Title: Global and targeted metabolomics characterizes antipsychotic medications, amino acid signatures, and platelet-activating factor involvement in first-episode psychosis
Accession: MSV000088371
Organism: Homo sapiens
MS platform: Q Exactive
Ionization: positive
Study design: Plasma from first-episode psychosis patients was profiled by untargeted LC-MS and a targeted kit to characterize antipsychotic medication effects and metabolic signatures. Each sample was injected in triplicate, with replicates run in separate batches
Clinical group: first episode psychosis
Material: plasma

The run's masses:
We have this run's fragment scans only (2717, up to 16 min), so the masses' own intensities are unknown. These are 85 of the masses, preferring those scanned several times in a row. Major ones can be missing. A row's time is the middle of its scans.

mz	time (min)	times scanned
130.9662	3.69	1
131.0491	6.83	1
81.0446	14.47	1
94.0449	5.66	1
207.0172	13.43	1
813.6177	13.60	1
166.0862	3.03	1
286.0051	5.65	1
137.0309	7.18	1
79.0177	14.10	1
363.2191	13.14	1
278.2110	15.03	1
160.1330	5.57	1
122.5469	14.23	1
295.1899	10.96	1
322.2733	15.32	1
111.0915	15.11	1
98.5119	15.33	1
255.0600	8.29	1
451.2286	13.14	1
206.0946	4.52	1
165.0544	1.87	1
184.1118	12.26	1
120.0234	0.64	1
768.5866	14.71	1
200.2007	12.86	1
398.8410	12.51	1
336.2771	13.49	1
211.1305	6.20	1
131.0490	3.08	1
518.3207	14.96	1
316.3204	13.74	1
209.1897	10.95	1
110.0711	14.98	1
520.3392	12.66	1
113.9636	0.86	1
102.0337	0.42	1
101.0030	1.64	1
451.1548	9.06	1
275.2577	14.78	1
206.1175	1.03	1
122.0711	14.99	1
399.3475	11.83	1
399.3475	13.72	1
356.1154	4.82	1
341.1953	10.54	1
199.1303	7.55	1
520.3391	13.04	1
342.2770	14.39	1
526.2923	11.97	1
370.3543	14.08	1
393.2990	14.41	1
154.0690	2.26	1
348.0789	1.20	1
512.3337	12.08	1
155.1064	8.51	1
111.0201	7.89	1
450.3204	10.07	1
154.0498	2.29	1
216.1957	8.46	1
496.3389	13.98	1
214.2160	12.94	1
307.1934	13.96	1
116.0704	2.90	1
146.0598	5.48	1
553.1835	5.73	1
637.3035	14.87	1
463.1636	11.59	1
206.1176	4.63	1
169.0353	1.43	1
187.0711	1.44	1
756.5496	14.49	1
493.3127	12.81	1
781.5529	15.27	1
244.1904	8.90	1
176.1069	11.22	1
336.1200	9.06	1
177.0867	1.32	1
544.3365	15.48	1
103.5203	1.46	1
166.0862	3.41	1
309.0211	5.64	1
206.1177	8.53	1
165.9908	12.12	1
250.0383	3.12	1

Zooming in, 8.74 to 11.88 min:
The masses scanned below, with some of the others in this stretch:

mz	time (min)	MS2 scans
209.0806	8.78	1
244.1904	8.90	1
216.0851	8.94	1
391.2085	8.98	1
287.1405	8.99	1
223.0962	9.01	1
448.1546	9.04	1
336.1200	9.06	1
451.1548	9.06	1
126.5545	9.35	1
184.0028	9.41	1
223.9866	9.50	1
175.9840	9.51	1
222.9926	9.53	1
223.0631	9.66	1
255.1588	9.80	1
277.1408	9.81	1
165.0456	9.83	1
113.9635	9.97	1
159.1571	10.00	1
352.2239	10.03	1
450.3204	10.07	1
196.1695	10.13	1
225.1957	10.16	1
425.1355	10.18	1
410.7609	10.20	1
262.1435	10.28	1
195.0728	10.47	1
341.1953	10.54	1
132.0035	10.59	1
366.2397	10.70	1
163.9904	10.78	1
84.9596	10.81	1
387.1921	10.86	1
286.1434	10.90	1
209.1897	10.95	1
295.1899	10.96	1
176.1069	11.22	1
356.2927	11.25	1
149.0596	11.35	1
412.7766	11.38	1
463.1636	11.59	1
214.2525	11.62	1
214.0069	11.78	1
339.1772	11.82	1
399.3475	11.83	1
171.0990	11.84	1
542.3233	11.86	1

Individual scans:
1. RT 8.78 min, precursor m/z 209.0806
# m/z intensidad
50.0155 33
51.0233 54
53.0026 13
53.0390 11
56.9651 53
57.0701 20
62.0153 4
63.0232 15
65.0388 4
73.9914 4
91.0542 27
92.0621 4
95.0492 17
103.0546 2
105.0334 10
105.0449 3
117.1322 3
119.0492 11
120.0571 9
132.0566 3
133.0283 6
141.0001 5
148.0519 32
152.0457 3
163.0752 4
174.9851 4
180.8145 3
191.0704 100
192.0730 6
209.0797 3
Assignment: [M+H]+ of C11H12O4; probably 3,4-Dimethoxycinnamic acid, COc1ccc(C=CC(=O)O)cc1OC or a near isomer.
Fragment ions:
  50.0155: C4H2+•
  51.0233: C4H3+
  53.0026: C3HO+
  53.0390: C4H5+
  57.0701: C4H9+
  63.0232: C5H3+
  91.0542: C7H7+
  95.0492: C6H7O+
  105.0334: C7H5O+
  119.0492: C8H7O+ (loss of C3H6O3)
  133.0283: C8H5O2+ (loss of C3H8O2)
  148.0519: C9H8O2+•
  163.0752: C10H11O2+ (loss of CH2O2)
  191.0704: C11H11O3+ (loss of H2O)
  209.0797: precursor
Candidates for C11H12O4 [M+H]+, with the chance of each:
  3,4-Dimethoxycinnamic acid, COc1ccc(C=CC(=O)O)cc1OC 0.36
  none of these 0.64

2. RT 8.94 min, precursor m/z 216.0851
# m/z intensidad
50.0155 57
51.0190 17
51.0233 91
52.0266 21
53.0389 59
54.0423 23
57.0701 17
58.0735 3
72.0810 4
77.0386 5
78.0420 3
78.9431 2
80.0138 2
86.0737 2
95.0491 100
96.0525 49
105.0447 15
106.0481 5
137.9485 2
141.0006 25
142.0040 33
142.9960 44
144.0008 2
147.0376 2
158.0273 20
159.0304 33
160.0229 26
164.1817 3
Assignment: Losses from the precursor: C4H8 to 160.0229. Small ions: 105.0447 C6H5N2+, 57.0701 C4H9+, 53.0389 C4H5+, 51.0233 C4H3+. No formula scored well. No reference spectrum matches.

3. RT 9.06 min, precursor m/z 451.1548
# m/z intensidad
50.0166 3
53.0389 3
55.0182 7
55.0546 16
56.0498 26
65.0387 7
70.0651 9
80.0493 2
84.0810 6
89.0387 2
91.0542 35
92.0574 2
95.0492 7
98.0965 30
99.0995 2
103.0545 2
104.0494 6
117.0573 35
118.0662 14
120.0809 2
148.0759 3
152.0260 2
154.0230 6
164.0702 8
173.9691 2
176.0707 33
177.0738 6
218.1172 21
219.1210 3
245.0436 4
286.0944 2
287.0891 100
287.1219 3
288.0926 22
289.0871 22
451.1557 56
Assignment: Small ions: 104.0494 C7H6N+, 98.0965 C6H12N+, 95.0492 C6H7O+, 91.0542 C7H7+, 84.0810 C5H10N+, 70.0651 C4H8N+, 65.0387 C5H5+, 56.0498 C3H6N+, 55.0546 C4H7+, 55.0182 C3H3O+. No formula scored well. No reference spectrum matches.

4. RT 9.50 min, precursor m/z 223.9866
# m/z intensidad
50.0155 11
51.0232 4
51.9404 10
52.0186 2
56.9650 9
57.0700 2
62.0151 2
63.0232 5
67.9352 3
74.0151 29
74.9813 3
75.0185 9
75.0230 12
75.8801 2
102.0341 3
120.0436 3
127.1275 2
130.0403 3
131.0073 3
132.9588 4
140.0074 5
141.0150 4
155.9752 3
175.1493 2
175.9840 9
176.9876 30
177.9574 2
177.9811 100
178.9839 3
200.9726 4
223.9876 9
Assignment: Losses from the precursor: CH2O2 to 177.9811. Formula candidates: C7H8Cl2NO3+ 0.78. If right, neutral C7H7Cl2NO3, [M+H]+. Assuming C7H8Cl2NO3+: fragments: 177.9811 C6H6Cl2NO+, 63.0232 C5H3+. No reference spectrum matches.

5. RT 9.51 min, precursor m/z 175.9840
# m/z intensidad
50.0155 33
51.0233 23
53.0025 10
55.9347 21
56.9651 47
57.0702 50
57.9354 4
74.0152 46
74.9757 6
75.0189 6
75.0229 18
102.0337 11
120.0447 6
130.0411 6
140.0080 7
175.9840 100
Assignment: Losses from the precursor: HCl to 140.0080. No formula scored well. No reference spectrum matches.

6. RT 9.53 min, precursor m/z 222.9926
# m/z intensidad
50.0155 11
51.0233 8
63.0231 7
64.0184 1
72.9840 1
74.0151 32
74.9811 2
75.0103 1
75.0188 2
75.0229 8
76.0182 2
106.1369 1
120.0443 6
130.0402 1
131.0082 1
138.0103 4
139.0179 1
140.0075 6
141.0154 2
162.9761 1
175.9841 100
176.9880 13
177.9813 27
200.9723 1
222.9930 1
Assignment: Small ions: 63.0231 C5H3+, 51.0233 C4H3+. No formula scored well. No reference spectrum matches.

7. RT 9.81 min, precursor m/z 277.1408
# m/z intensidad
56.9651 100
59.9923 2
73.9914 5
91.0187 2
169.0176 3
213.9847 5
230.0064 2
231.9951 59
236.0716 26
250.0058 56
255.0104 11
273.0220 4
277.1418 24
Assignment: Best ion formula, uncertain: C14H22NaO4+. Another ion of the same compound would help confirm this. Some main peaks are unassigned, so the spectrum may be mixed.

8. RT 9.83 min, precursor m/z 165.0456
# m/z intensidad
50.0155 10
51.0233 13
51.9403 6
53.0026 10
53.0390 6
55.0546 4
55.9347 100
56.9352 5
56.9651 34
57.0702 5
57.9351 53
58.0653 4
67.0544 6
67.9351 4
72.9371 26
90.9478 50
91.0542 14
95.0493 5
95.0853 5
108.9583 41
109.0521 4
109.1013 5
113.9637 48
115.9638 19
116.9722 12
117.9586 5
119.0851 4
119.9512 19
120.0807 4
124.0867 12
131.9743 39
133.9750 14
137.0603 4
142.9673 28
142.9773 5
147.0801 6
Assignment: Small ions: 91.0542 C7H7+, 53.0390 C4H5+, 51.0233 C4H3+. No formula scored well. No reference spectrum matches.

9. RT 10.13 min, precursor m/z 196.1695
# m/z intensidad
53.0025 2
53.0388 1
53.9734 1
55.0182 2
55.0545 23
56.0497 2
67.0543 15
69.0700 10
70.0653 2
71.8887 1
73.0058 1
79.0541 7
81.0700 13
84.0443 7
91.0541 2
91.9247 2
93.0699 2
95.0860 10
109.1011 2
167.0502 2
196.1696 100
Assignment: Likely formula C12H21NO ([M+H]+, ion C12H22NO+).
Fragment ions:
  53.0025: C3HO+
  53.0388: C4H5+
  55.0182: C3H3O+
  55.0545: C4H7+
  56.0497: C3H6N+
  67.0543: C5H7+
  69.0700: C5H9+
  70.0653: C4H8N+
  79.0541: C6H7+
  81.0700: C6H9+
  84.0443: C4H6NO+
  91.0541: C7H7+
  93.0699: C7H9+
  95.0860: C7H11+
  109.1011: C8H13+ (loss of C4H9NO)
  196.1696: precursor
Candidates for C12H21NO [M+H]+, with the chance of each:
  5-[(E)-oct-1-enyl]pyrrolidin-2-one, CCCCCCC=CC1CCC(=O)N1 0.16
  none of these 0.84

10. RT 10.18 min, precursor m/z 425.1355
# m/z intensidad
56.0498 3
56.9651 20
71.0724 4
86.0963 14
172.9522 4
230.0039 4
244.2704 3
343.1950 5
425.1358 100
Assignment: Small ions: 86.0963 C5H12N+, 56.0498 C3H6N+. No formula scored well. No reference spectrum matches.

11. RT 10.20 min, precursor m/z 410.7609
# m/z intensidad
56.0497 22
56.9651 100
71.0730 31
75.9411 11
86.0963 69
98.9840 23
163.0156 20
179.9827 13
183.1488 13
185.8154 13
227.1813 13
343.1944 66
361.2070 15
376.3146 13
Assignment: Small ions: 86.0963 C5H12N+, 56.0497 C3H6N+. No formula scored well. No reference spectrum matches.

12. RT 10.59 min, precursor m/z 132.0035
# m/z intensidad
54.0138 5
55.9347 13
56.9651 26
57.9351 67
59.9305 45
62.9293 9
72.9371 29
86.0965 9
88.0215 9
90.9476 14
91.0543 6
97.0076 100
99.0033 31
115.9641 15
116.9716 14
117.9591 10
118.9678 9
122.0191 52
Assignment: Reads as inorganic or metal-containing ion. This scan alone may not settle the call.

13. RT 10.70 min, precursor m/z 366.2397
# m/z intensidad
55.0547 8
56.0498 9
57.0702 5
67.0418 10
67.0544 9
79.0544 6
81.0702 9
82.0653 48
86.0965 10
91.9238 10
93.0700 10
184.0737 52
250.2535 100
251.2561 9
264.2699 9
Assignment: The ion is C17H37NO5P+. Class: Organic phosphoric acids and derivatives.
Fragment ions:
  55.0547: C4H7+
  56.0498: C3H6N+
  57.0702: C4H9+
  67.0544: C5H7+
  79.0544: C6H7+
  81.0702: C6H9+
  82.0653: C5H8N+
  86.0965: C5H12N+
  93.0700: C7H9+
  184.0737: C5H15NO4P+

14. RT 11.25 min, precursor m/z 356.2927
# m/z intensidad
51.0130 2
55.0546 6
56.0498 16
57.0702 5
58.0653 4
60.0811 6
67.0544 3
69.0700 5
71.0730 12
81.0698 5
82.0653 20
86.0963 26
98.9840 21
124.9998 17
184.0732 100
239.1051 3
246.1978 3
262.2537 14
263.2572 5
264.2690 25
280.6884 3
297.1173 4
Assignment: Small ions: 86.0963 C5H12N+, 82.0653 C5H8N+, 60.0811 C3H10N+, 57.0702 C4H9+, 56.0498 C3H6N+, 55.0546 C4H7+. No formula scored well. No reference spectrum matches.

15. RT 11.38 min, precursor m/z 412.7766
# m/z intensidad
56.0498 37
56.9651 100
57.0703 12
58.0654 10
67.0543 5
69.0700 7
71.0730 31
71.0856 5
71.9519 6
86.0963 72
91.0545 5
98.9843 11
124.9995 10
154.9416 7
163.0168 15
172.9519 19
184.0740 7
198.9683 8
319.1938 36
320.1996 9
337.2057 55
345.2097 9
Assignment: Small ions: 86.0963 C5H12N+, 71.0856 C5H11+, 69.0700 C5H9+, 67.0543 C5H7+, 58.0654 C3H8N+, 57.0703 C4H9+, 56.0498 C3H6N+. No formula scored well. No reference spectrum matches.

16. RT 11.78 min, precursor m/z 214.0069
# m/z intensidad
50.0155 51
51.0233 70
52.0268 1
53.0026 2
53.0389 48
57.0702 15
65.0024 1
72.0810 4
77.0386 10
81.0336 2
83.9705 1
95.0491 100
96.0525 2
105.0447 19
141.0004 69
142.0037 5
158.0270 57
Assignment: No formula scored well. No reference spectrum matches.

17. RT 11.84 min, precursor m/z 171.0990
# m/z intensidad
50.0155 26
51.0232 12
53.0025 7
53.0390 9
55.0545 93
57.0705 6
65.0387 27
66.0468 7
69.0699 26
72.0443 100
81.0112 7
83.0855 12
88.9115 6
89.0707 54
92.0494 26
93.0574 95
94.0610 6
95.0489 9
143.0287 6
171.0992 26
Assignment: The ion is C12H12N+. Class: Benzene and substituted derivatives. What was isolated is the M+1 isotope of that ion.

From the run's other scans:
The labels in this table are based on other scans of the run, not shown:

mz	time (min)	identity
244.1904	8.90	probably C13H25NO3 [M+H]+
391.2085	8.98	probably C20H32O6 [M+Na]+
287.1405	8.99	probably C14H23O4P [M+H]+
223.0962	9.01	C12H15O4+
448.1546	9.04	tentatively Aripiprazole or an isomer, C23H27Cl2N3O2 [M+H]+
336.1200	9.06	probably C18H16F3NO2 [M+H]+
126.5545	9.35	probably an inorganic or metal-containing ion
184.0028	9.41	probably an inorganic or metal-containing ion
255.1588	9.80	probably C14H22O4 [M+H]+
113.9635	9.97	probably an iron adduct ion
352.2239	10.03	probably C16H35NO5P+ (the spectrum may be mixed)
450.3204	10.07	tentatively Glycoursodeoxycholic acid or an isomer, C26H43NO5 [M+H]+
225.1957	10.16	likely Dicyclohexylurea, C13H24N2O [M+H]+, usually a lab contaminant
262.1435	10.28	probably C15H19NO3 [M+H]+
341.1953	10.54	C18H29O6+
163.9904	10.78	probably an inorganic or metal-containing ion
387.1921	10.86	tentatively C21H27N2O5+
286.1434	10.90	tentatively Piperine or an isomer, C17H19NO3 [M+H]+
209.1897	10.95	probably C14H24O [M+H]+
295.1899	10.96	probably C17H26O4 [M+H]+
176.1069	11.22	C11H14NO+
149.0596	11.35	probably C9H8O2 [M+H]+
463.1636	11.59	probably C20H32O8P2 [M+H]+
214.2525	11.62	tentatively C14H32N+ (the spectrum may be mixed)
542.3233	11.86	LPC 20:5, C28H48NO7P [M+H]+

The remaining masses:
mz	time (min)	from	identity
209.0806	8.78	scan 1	likely 3,4-Dimethoxycinnamic acid or an isomer, C11H12O4 [M+H]+
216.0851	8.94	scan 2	no label
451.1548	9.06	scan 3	no label
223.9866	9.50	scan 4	no label
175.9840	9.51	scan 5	no label
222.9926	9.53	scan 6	no label
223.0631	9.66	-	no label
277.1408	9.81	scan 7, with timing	probably [M+Na]+ of the molecule that gives 255.1588 (C14H22O4)
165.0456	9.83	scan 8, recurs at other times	no label (perhaps background, or a peak's tail)
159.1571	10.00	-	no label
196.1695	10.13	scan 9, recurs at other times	probably C12H21NO [M+H]+ (perhaps background, or a peak's tail)
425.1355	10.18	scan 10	no label
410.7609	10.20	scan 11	no label
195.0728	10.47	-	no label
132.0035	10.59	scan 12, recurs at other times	probably an inorganic or metal-containing ion (perhaps background, or a peak's tail)
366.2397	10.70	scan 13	C17H37NO5P+
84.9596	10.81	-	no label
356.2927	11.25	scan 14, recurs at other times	no label (perhaps background, or a peak's tail)
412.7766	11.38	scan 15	no label
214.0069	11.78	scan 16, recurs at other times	no label (perhaps background, or a peak's tail)
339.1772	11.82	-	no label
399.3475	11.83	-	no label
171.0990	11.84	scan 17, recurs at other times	perhaps an isotope peak of C12H12N+ (perhaps background, or a peak's tail)

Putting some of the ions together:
- At 9.80 min, 2 masses probably come from one molecule, C14H22O4: 255.1588 [M+H]+ and 277.1408 [M+Na]+.